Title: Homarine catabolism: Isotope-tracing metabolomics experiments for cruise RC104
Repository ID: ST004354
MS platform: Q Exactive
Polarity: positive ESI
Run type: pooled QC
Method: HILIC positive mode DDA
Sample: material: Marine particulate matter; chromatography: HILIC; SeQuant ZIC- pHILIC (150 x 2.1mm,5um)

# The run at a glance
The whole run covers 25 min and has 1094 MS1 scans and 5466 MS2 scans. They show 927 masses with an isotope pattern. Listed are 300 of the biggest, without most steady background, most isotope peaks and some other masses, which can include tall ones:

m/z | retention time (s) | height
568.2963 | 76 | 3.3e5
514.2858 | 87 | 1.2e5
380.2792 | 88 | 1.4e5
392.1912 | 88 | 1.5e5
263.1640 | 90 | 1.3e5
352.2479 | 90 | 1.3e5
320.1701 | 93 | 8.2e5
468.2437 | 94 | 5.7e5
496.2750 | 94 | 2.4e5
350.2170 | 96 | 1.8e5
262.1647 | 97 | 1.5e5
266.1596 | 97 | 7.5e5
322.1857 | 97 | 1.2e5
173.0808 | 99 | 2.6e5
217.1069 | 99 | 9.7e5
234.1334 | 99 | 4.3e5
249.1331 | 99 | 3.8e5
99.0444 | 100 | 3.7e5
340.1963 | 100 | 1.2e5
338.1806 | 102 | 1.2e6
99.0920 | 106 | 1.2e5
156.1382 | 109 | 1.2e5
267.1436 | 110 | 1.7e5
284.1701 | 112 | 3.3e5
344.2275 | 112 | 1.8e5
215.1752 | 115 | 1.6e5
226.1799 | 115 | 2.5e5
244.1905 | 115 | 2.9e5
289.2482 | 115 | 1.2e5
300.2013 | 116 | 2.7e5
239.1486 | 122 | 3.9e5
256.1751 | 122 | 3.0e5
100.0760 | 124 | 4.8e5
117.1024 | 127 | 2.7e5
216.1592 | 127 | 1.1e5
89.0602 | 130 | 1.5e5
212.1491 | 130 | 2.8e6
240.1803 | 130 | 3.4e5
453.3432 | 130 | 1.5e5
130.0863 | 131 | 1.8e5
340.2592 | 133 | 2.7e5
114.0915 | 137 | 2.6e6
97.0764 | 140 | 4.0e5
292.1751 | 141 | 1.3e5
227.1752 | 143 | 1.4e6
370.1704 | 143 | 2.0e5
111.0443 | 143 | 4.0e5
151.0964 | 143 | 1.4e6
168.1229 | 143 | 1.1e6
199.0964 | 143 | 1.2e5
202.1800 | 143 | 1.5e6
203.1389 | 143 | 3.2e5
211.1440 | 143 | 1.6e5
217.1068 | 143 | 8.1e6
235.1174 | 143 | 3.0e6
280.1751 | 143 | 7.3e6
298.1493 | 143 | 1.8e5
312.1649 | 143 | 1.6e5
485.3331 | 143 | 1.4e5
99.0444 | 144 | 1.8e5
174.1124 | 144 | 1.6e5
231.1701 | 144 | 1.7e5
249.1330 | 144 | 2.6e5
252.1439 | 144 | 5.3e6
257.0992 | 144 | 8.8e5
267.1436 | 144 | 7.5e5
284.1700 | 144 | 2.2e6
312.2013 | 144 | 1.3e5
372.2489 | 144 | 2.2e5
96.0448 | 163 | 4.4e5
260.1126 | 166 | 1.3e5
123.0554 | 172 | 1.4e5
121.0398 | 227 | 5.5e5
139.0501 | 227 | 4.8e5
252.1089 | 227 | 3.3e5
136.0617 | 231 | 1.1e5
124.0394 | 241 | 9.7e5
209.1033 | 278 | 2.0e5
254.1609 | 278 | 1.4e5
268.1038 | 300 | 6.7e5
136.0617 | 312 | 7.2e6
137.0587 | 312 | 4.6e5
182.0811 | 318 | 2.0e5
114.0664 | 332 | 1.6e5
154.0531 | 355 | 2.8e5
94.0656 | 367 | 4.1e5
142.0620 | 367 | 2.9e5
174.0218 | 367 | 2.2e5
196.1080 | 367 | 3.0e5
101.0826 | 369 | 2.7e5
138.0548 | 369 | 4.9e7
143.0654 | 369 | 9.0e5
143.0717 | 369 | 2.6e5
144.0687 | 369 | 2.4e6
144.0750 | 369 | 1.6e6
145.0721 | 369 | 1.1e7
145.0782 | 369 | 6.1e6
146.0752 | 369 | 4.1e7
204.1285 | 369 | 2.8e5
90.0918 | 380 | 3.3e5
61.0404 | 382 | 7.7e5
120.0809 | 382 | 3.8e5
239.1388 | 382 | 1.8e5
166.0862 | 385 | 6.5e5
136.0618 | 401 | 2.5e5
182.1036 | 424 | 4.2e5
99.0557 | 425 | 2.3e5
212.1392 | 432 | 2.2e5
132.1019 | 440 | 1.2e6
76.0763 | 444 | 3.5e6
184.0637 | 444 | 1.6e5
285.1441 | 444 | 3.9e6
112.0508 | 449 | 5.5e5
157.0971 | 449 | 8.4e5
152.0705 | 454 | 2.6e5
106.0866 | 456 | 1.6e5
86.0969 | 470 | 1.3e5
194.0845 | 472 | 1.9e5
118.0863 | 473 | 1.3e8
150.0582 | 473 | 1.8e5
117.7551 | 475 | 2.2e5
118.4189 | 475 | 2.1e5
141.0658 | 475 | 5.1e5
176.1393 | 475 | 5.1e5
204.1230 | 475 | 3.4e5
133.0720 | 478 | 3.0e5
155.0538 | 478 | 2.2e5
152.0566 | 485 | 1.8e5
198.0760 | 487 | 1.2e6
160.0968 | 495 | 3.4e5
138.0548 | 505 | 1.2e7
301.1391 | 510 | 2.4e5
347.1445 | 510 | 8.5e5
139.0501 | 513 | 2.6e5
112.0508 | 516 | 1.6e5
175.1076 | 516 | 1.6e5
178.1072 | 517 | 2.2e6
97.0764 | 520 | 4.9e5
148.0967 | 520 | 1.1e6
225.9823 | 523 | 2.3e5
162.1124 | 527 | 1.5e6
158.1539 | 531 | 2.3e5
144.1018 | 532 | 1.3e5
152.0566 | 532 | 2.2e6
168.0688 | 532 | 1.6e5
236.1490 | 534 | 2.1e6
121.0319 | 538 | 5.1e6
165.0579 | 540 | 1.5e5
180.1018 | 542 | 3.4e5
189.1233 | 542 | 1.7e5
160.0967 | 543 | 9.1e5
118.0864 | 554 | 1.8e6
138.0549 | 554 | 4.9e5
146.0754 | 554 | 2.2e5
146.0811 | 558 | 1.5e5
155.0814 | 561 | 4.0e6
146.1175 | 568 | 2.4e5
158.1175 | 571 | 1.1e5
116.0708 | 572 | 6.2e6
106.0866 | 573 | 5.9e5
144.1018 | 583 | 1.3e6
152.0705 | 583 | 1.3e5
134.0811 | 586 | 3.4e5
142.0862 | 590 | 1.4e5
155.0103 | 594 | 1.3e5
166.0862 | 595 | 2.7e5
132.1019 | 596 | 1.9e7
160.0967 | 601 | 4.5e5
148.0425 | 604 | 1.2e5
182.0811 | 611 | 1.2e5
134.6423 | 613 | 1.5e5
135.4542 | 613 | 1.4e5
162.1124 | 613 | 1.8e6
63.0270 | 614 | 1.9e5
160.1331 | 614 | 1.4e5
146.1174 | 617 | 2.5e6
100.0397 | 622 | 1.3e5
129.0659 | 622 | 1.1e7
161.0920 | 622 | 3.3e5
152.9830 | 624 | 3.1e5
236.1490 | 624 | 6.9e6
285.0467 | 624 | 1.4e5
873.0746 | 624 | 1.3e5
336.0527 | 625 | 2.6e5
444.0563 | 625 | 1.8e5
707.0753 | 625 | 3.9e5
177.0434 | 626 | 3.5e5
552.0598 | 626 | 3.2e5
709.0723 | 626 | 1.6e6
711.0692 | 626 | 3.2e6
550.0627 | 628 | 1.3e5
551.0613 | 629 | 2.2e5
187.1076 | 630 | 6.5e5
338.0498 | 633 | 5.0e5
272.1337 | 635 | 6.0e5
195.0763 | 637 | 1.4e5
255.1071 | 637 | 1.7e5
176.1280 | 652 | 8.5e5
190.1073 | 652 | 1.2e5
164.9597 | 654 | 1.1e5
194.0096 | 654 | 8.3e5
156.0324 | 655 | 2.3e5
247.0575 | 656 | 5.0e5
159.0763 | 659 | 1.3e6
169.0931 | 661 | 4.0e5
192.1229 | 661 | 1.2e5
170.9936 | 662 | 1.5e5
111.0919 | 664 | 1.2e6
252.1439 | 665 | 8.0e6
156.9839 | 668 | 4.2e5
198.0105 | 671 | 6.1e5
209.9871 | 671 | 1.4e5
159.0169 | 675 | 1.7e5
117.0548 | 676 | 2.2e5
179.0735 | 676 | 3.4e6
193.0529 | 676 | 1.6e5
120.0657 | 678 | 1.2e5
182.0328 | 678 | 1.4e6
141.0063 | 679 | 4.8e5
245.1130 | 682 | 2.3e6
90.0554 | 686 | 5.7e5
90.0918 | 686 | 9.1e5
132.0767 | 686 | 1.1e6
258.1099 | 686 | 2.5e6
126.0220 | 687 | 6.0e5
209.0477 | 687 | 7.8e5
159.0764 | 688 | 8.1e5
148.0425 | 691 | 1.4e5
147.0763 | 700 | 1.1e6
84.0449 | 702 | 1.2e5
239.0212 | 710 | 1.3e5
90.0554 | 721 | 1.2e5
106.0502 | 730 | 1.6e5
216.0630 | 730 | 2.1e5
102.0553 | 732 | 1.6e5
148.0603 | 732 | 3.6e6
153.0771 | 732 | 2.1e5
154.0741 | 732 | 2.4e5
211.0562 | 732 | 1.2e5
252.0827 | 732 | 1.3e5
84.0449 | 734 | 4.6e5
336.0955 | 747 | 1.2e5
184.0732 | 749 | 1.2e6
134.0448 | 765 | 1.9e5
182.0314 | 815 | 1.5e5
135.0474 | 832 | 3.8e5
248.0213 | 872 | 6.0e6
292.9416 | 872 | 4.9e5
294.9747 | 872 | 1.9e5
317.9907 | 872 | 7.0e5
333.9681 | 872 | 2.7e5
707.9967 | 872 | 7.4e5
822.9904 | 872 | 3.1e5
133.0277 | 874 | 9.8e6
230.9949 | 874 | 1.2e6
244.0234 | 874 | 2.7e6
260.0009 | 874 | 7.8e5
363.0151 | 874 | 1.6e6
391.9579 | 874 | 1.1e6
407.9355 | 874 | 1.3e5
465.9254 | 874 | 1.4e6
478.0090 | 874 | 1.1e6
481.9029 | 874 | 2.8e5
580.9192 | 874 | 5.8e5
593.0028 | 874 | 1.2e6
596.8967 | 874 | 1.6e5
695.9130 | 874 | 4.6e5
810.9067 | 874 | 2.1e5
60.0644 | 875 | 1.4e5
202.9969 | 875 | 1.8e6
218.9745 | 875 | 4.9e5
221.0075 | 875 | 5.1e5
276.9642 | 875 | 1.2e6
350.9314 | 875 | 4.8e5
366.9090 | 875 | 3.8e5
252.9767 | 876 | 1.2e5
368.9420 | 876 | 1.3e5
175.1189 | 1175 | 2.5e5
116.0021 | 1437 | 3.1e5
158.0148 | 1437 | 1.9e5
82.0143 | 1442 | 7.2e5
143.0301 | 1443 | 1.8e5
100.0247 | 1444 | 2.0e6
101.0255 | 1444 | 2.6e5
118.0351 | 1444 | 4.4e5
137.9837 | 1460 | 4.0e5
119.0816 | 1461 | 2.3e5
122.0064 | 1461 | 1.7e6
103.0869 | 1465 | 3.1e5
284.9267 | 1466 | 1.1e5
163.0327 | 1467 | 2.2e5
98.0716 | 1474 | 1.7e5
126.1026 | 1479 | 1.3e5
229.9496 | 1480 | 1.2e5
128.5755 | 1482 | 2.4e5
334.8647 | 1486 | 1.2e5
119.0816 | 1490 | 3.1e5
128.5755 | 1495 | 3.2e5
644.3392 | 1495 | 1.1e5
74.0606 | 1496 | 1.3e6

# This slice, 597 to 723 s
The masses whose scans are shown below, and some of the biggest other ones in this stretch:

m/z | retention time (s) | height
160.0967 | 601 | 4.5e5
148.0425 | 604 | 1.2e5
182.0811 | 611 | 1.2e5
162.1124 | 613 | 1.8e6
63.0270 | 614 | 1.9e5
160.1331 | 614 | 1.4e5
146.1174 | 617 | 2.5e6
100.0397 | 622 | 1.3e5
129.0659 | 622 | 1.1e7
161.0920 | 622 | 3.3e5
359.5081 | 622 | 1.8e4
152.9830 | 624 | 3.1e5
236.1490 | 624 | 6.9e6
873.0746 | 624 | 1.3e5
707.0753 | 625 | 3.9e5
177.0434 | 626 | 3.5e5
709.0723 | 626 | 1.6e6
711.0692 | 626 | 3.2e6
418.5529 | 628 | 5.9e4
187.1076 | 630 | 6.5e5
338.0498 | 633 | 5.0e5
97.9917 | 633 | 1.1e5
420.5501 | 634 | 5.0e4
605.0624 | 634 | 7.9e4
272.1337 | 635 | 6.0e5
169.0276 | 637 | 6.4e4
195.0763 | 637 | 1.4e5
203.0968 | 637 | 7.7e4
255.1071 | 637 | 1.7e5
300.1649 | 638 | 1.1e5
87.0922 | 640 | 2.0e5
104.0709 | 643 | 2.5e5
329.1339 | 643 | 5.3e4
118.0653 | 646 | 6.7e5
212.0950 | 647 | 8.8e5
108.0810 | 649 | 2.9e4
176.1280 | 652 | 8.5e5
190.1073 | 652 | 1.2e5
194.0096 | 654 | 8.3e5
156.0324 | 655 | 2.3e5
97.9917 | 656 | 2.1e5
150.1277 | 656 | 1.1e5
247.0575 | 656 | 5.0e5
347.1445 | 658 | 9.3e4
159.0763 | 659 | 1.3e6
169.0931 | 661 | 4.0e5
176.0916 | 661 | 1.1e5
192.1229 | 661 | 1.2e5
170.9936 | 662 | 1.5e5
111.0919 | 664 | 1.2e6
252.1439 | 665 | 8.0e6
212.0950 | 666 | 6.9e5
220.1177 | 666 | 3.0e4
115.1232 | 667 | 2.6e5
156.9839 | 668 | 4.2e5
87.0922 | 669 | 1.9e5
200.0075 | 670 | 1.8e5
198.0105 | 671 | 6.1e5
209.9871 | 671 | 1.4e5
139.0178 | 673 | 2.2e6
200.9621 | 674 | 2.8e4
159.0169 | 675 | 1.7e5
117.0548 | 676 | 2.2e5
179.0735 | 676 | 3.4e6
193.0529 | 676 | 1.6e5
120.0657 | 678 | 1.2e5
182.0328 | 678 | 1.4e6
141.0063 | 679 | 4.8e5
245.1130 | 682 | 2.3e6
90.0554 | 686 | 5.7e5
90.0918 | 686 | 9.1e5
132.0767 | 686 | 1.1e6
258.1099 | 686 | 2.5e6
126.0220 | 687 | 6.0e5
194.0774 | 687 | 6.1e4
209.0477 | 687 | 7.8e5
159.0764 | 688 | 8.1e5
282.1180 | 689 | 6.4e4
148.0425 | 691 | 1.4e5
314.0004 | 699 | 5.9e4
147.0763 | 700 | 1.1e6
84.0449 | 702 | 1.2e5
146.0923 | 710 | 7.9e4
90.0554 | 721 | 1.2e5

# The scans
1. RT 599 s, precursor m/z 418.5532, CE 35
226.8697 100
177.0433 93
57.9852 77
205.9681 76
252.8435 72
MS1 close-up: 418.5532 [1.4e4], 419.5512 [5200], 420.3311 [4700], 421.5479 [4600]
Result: Likely inorganic or metal-containing ion. (p = 0.65)

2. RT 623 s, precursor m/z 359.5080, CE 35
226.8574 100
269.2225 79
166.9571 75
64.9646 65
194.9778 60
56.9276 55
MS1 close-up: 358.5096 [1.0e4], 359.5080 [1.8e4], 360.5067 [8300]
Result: Likely inorganic or metal-containing ion. (p = 0.65)

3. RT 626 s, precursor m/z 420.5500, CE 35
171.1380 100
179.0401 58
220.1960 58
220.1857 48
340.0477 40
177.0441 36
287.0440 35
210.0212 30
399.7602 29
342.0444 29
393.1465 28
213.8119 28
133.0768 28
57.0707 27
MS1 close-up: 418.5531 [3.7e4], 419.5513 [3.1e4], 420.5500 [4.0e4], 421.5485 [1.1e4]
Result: By mass alone: 171.1380 C10H19O2+, 133.0768 C8H9N2+.

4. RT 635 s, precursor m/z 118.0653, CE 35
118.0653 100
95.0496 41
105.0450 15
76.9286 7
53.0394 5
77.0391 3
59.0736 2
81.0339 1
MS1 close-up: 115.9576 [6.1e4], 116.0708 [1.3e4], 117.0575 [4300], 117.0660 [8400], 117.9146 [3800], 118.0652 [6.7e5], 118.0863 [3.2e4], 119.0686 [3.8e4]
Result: Best ion formula, uncertain: C8H8N+.

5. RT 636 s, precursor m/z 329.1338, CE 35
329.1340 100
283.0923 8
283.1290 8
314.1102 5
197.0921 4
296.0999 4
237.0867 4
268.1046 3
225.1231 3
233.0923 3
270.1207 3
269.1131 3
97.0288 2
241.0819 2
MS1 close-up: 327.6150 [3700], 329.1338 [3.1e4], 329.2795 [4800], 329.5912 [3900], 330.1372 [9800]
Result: Tentatively CC=C(NC1=C(OC)C(=NCC(=O)O)CC(O)(CO)C1)C(=O)O (C14H20N2O7, [M+H]+). (p = 0.57).
Structure candidates for C14H20N2O7 [M+H]+, most likely first: CC=C(NC1=C(OC)C(=NCC(=O)O)CC(O)(CO)C1)C(=O)O (0.57); COC1=C(NCC(=O)O)CC(=CO)C=C1NC(C(=O)O)C(C)O (0.09); other (0.34)
Peak assignments: 97.0288 = C5H5O2+; 197.0921 = C9H13N2O3+; 225.1231 = C11H17N2O3+; 233.0923 = C12H13N2O3+; 237.0867 = C11H13N2O4+ (C3H8O3 lost); 241.0819 = C10H13N2O5+ (C4H8O2 lost); 269.1131 = C12H17N2O5+ (C2H4O2 lost); 283.0923 = C12H15N2O6+ (C2H6O lost); 283.1290 = C13H19N2O5+ (CH2O2 lost); 329.1340 = precursor

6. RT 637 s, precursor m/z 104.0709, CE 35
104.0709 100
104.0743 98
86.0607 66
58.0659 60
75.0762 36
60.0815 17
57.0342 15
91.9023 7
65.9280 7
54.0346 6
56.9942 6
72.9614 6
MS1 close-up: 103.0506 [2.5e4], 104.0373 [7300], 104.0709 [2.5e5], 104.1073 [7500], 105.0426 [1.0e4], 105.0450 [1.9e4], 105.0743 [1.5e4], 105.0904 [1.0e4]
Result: Mass differences fit H2O to 86.0607, CO2 to 60.0815, CH2O2 to 58.0659. By mass alone: 86.0607 C4H8NO+.

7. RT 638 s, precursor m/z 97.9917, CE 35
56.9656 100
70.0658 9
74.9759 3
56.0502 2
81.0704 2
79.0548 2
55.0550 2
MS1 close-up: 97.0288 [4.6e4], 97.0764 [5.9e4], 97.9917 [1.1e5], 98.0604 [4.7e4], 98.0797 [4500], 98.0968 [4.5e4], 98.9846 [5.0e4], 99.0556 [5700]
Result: Likely inorganic or metal-containing ion. (p = 0.80)

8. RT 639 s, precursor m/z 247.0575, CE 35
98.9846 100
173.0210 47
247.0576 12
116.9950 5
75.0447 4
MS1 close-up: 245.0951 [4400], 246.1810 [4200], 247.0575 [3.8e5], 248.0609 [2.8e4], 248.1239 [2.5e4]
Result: [M+H]+ of C6H15O8P, probably glycero-3-phospho-(1'-glycerol), O=P(O)(OCC(O)CO)OCC(O)CO. (p = 0.72).
Structure candidates for C6H15O8P [M+H]+, most likely first: glycero-3-phospho-(1'-glycerol), O=P(O)(OCC(O)CO)OCC(O)CO (0.72); O=P(O)(OCC(O)CO)OC(CO)CO (0.04); other (0.24)
Peak assignments: 98.9846 = H4O4P+; 173.0210 = C3H10O6P+ (C3H6O2 lost); 247.0576 = precursor

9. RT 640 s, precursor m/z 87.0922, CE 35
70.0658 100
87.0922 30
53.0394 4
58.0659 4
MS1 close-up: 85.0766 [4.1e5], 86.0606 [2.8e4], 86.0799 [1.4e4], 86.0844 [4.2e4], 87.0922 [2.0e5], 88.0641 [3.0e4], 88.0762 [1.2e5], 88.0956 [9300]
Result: C4H11N2+; most likely C4H10N2 as [M+H]+. No structure assigned. (p = 0.87).
Peak assignments: 70.0658 = C4H8N+ (NH3 lost); 87.0922 = precursor

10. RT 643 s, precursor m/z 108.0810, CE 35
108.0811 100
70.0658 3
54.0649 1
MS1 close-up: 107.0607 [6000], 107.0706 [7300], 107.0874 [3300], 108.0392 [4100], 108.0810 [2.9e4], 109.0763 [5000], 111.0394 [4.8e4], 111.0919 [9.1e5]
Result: Best ion formula, uncertain: C7H10N+. A better scan would help confirm this. (p = 0.79).
Structure candidates for C7H9N [M+H]+, most likely first: 1,4-dihydroazocine, C1=CCC=CNC=C1 (0.19); 1-azabicyclo[3.2.1]octa-2,5-diene, C1=CN2CC=C(C1)C2 (0.08); 4-methyl-1-azacyclohepta-1,2,6-triene, CC1C=C=NC=CC1 (0.08); tricyclo[3.2.0.02,4]hept-5-en-6-amine, NC1=C2C(C1)C1CC21 (0.05); other (0.60)
Peak assignments: 70.0658 = C4H8N+ (C3H2 lost); 108.0811 = precursor

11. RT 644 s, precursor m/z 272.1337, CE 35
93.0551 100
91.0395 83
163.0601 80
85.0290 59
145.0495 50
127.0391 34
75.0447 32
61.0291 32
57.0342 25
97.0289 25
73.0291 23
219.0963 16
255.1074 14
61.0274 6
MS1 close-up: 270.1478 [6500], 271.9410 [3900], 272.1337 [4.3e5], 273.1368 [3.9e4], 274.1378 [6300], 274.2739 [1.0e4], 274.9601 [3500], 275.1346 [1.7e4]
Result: Tentatively 2-(alpha-galactosyl)glycerol, OCC(CO)OC1OC(CO)C(O)C(O)C1O or a related isomer (C9H18O8, [M+NH4]+). (p = 0.61). Class: Glycerolipids.
Peak assignments: 57.0342 = C3H5O+; 61.0291 = C2H5O2+; 73.0291 = C3H5O2+; 75.0447 = C3H7O2+; 85.0290 = C4H5O2+; 91.0395 = C3H7O3+; 93.0551 = C3H9O3+; 97.0289 = C5H5O2+; 127.0391 = C6H7O3+; 145.0495 = C6H9O4+; 163.0601 = C6H11O5+; 255.1074 = C9H19O8+ (NH3 lost)

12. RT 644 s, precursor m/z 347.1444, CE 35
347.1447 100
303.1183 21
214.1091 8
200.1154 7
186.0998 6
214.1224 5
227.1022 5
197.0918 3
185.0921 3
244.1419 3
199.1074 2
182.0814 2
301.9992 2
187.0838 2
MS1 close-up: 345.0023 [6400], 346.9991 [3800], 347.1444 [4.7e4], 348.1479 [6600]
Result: [M+H]+ of C14H22N2O8, probably Porphyra-334, COC1=C(NC(C(=O)O)C(C)O)CC(O)(CO)CC1=NCC(=O)O.

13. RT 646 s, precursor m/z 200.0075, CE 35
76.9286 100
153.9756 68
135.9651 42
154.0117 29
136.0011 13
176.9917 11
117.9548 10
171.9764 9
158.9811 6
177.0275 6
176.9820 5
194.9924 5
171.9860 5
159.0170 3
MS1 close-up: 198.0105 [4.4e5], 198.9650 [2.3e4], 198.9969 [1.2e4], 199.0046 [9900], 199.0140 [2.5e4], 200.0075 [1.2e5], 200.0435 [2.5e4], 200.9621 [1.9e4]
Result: Likely inorganic or metal-containing ion. (p = 0.80)

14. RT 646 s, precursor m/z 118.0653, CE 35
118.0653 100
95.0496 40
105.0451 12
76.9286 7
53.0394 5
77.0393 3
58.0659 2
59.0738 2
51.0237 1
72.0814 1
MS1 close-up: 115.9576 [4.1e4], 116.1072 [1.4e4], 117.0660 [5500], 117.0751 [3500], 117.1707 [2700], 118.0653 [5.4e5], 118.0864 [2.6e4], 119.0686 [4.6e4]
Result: Best ion formula, uncertain: C8H8N+.

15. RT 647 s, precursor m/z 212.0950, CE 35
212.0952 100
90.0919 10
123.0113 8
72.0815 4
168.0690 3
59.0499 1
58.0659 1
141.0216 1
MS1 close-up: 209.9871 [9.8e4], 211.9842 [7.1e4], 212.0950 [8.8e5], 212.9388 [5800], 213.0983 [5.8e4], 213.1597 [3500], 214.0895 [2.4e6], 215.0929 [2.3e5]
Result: Ion formula C7H18NO4S+; adduct and structure open. (p = 1.00). Class: Organic sulfonic acids and derivatives.
Peak assignments: 58.0659 = C3H8N+; 59.0499 = C3H7O+; 72.0815 = C4H10N+; 90.0919 = C4H12NO+; 123.0113 = C3H7O3S+ (C4H11NO lost); 141.0216 = C3H9O4S+ (C4H9N lost); 168.0690 = C5H14NO3S+ (C2H4O lost); 212.0952 = precursor

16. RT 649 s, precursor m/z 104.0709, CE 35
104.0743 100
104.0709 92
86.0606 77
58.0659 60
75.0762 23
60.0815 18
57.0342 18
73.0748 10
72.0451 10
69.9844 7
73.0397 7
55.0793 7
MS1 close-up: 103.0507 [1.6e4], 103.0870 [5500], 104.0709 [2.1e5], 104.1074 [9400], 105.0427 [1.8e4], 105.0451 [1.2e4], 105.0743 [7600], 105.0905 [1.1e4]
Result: Mass differences fit H2O to 86.0606, CH4O to 72.0451, CO2 to 60.0815, CH2O2 to 58.0659. By mass alone: 86.0606 C4H8NO+, 73.0397 C2H5N2O+, 72.0451 C3H6NO+.

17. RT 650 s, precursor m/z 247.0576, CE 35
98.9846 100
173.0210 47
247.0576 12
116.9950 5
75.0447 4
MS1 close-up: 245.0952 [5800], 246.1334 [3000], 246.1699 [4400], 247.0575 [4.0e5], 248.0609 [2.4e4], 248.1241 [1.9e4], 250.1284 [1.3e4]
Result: [M+H]+ of C6H15O8P, probably glycero-3-phospho-(1'-glycerol), O=P(O)(OCC(O)CO)OCC(O)CO. (p = 0.72).
Structure candidates for C6H15O8P [M+H]+, most likely first: glycero-3-phospho-(1'-glycerol), O=P(O)(OCC(O)CO)OCC(O)CO (0.72); O=P(O)(OCC(O)CO)OC(CO)CO (0.04); other (0.24)
Peak assignments: 98.9846 = H4O4P+; 173.0210 = C3H10O6P+ (C3H6O2 lost); 247.0576 = precursor

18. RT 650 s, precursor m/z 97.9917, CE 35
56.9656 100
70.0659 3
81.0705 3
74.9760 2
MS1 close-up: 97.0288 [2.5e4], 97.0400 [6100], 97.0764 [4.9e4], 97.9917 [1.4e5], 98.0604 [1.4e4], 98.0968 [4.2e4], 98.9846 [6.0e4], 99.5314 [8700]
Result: Likely inorganic or metal-containing ion. (p = 0.80)

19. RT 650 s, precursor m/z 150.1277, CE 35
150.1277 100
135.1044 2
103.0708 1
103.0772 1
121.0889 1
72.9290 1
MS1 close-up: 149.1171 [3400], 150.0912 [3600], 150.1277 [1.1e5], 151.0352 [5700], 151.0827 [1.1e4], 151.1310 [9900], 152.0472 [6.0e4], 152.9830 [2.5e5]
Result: Best ion formula, uncertain: C10H16N+.

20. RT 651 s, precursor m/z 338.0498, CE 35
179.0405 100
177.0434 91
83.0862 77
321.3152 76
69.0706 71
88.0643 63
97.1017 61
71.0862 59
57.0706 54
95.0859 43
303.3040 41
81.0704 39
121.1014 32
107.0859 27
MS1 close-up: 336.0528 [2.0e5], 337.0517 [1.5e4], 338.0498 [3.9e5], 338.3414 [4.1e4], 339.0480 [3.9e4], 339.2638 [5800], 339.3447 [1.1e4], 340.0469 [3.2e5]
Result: By mass alone: 121.1014 C9H13+, 107.0859 C8H11+, 97.1017 C7H13+, 95.0859 C7H11+, 83.0862 C6H11+, 81.0704 C6H9+, 71.0862 C5H11+, 69.0706 C5H9+.

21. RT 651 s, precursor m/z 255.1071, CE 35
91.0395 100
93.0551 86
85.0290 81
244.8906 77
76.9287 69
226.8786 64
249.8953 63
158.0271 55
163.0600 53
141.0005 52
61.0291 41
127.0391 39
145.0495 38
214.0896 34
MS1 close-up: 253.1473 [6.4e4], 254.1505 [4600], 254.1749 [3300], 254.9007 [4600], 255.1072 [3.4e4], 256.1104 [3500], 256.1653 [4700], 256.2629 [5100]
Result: Comes out with scan 11, and together they fit one molecule, C9H18O8, as [M+NH4]+ there and [M+H]+ here. Going by this scan only: Mass differences fit C6H10O5 to 93.0551. By mass alone: 93.0551 C3H9O3+, 91.0395 C3H7O3+, 85.0290 C4H5O2+.

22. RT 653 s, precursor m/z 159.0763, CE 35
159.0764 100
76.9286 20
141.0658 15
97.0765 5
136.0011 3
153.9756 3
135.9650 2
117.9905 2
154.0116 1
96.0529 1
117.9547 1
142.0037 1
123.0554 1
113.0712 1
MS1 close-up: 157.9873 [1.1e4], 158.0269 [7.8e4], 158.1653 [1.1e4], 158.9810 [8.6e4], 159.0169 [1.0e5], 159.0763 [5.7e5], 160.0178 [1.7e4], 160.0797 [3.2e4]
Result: Best ion formula, uncertain: C6H11N2O3+.

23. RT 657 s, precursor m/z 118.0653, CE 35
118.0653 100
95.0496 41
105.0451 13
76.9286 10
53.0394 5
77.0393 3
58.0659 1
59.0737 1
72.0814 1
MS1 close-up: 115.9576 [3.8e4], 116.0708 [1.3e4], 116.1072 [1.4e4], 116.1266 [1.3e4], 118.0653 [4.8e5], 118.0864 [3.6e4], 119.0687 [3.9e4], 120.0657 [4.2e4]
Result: Best ion formula, uncertain: C8H8N+.

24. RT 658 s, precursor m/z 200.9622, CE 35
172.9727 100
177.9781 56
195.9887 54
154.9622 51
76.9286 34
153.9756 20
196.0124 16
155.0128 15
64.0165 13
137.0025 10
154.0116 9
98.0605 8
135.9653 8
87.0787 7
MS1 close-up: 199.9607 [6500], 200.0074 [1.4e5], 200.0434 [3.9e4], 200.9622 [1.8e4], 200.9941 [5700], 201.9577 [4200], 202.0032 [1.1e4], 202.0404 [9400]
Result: Likely inorganic or metal-containing ion. (p = 0.80)

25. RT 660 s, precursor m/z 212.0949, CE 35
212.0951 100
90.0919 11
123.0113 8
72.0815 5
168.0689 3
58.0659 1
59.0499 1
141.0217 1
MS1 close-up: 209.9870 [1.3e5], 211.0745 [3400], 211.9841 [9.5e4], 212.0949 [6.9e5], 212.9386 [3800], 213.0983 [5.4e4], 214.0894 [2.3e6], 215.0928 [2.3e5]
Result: Ion formula C7H18NO4S+; adduct and structure open. (p = 1.00). Class: Organic sulfonic acids and derivatives.
Peak assignments: 58.0659 = C3H8N+; 59.0499 = C3H7O+; 72.0815 = C4H10N+; 90.0919 = C4H12NO+; 123.0113 = C3H7O3S+ (C4H11NO lost); 141.0217 = C3H9O4S+ (C4H9N lost); 168.0689 = C5H14NO3S+ (C2H4O lost); 212.0951 = precursor

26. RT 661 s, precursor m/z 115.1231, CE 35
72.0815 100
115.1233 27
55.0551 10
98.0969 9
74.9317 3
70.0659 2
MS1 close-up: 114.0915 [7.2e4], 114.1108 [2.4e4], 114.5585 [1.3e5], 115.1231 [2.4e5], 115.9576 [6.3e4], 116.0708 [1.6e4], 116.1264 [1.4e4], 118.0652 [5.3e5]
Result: C6H15N2+; most likely C6H14N2 as [M+H]+. No structure assigned. (p = 0.74).
Structure candidates for C6H14N2 [M+H]+, most likely first: 2,4,5-trimethylimidazolidine, CC1NC(C)C(C)N1 (0.05); 2-methyl-1,3-diazepane, CC1NCCCCN1 (0.04); N'-ethenylbutane-1,4-diamine, C=CNCCCCN (0.04); 2-(aziridin-1-yl)-2-methylpropan-1-amine, CC(C)(CN)N1CC1 (0.03); other (0.84)
Peak assignments: 55.0551 = C4H7+ (C2H8N2 lost); 72.0815 = C4H10N+ (C2H5N lost); 98.0969 = C6H12N+ (NH3 lost); 115.1233 = precursor

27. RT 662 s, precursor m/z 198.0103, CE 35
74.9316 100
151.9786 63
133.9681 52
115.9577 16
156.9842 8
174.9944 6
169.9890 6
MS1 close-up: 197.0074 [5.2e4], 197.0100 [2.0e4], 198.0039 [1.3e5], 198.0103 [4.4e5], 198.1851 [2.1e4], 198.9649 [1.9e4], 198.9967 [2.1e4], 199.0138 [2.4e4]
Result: Likely inorganic or metal-containing ion. (p = 0.80)

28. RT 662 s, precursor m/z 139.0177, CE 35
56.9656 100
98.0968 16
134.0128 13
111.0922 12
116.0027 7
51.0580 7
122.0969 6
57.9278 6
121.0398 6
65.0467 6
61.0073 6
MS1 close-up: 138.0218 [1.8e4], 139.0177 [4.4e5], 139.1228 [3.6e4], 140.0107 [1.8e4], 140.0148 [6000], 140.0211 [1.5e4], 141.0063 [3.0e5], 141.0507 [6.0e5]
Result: Probably not a sample metabolite as such: calcium adduct ion, CaC4H7N2O+. (p = 0.59)

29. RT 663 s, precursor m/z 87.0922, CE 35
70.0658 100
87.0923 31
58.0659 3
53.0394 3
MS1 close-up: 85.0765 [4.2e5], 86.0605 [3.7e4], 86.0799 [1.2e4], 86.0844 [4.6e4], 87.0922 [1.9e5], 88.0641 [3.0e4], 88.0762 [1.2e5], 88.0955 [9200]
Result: C4H11N2+; most likely C4H10N2 as [M+H]+. No structure assigned. (p = 0.85).
Structure candidates for C4H10N2 [M+H]+, most likely first: 2-methylprop-1-ene-1,1-diamine, CC(C)=C(N)N (0.11); 1-imino-2-methylpropan-2-amine, CC(C)(N)C=N (0.04); but-3-ene-1,1-diamine, C=CCC(N)N (0.04); 2-(methylideneamino)propan-2-amine, C=NC(C)(C)N (0.04); pyrrolidin-3-amine, NC1CCNC1 (0.03); other (0.74)
Peak assignments: 70.0658 = C4H8N+ (NH3 lost); 87.0923 = precursor

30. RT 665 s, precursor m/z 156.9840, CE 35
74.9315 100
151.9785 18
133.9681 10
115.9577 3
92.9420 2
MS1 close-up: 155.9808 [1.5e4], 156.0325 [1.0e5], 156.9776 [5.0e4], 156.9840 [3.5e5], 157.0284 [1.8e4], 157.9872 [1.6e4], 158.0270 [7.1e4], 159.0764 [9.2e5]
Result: Likely inorganic or metal-containing ion. (p = 0.80)

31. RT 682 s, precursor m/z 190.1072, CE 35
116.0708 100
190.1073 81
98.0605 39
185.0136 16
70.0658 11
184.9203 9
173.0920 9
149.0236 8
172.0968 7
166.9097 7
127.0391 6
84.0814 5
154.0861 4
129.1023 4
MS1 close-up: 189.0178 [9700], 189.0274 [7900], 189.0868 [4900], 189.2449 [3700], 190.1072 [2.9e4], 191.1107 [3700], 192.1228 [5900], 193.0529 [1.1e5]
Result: Ion formula C8H16NO4+; adduct and structure open. A better scan would help confirm this. (p = 0.95).
Peak assignments: 70.0658 = C4H8N+; 84.0814 = C5H10N+; 98.0605 = C5H8NO+ (C3H8O3 lost); 116.0708 = C5H10NO2+ (C3H6O2 lost); 127.0391 = C6H7O3+; 154.0861 = C8H12NO2+ (2 H2O lost); 172.0968 = C8H14NO3+ (H2O lost); 190.1073 = precursor

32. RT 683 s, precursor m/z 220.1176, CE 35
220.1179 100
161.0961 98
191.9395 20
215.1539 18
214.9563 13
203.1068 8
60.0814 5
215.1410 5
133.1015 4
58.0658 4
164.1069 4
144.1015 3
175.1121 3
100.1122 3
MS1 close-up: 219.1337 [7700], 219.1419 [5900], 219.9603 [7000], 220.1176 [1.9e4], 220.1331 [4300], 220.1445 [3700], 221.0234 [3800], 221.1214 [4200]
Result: Ion formula C9H18NO5+; adduct and structure open. Another ion of the same compound would help confirm this. Much of the strong signal is not assigned to this ion.

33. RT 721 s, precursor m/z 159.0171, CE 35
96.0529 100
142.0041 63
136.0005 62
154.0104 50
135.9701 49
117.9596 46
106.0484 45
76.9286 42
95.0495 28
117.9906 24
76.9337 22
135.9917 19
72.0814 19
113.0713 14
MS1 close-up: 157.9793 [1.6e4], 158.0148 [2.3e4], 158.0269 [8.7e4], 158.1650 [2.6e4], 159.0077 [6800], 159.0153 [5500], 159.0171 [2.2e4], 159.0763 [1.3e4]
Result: No annotation. The spectrum may be mixed.

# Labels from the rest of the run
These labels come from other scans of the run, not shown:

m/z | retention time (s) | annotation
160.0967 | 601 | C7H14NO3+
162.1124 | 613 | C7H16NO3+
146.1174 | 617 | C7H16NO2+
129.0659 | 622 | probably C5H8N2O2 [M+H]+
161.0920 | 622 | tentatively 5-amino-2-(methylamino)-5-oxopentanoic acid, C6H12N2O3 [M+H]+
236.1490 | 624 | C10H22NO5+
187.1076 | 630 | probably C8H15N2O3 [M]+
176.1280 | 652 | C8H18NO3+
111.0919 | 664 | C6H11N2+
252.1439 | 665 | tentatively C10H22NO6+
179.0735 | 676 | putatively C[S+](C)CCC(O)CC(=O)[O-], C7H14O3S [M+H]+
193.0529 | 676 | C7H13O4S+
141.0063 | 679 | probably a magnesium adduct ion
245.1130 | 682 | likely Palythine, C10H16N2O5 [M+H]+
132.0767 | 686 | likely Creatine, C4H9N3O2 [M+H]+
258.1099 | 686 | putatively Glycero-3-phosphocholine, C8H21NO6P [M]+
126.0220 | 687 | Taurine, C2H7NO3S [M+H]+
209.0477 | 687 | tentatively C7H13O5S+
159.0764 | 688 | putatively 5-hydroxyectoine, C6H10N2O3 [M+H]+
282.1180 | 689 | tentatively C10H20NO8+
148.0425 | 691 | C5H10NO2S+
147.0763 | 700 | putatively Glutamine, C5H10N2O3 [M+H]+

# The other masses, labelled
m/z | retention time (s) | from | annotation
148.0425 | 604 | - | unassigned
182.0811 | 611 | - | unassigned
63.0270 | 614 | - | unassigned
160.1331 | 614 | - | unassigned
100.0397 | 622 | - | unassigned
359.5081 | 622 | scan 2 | probably an inorganic or metal-containing ion
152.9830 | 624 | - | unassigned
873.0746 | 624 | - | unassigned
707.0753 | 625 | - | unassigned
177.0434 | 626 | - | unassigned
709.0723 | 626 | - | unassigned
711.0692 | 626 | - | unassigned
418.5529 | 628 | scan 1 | probably an inorganic or metal-containing ion
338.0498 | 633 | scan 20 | unassigned
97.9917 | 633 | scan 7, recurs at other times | probably an inorganic or metal-containing ion (perhaps background, or a peak's tail)
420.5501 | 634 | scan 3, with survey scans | probably an isotope peak of 418.5529
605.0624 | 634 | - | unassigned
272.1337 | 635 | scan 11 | tentatively 2-(alpha-galactosyl)glycerol or an isomer, C9H18O8 [M+NH4]+
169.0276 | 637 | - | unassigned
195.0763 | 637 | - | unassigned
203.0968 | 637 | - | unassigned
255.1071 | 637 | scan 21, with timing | probably [M+H]+ of the molecule that gives 272.1337 (tentatively 2-(alpha-galactosyl)glycerol or an isomer)
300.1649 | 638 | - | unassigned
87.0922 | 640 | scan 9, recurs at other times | probably C4H10N2 [M+H]+ (perhaps background, or a peak's tail)
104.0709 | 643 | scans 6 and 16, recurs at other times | unassigned (perhaps background, or a peak's tail)
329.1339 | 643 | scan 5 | tentatively CC=C(NC1=C(OC)C(=NCC(=O)O)CC(O)(CO)C1)C(=O)O, C14H20N2O7 [M+H]+
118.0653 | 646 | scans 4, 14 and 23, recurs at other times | tentatively C8H8N+ (perhaps background, or a peak's tail)
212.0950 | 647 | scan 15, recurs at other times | C7H18NO4S+ (perhaps background, or a peak's tail)
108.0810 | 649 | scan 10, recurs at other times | tentatively C7H10N+ (perhaps background, or a peak's tail)
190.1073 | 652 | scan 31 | probably C8H16NO4+
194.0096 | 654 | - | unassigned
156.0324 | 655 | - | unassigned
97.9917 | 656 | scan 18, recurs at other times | probably an inorganic or metal-containing ion (perhaps background, or a peak's tail)
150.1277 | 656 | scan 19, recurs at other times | tentatively C10H16N+ (perhaps background, or a peak's tail)
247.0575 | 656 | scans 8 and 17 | likely glycero-3-phospho-(1'-glycerol), C6H15O8P [M+H]+
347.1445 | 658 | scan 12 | likely Porphyra-334, C14H22N2O8 [M+H]+
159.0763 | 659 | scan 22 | tentatively C6H11N2O3+
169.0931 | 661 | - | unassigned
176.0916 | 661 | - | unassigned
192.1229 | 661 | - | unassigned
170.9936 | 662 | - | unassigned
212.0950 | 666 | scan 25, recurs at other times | C7H18NO4S+ (perhaps background, or a peak's tail)
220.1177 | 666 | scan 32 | probably C9H18NO5+ (the spectrum may be mixed)
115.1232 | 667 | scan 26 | probably C6H14N2 [M+H]+
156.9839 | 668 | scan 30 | probably an inorganic or metal-containing ion
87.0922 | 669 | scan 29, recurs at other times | probably C4H10N2 [M+H]+ (perhaps background, or a peak's tail)
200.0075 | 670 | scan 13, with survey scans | probably an isotope peak of 198.0105
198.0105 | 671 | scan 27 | probably an inorganic or metal-containing ion
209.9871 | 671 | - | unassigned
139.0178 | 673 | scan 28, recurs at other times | probably a calcium adduct ion (perhaps background, or a peak's tail)
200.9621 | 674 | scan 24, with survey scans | probably an isotope peak of 198.9649
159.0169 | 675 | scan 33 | unassigned
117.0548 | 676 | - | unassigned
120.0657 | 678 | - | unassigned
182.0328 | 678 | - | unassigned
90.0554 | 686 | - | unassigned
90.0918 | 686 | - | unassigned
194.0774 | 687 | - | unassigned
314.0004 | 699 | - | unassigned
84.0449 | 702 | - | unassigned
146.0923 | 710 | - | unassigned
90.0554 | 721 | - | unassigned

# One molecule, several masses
- At 635 s, 2 masses probably come from one molecule, tentatively 2-(alpha-galactosyl)glycerol or an isomer (C9H18O8): 272.1337 [M+NH4]+ and 255.1071 [M+H]+.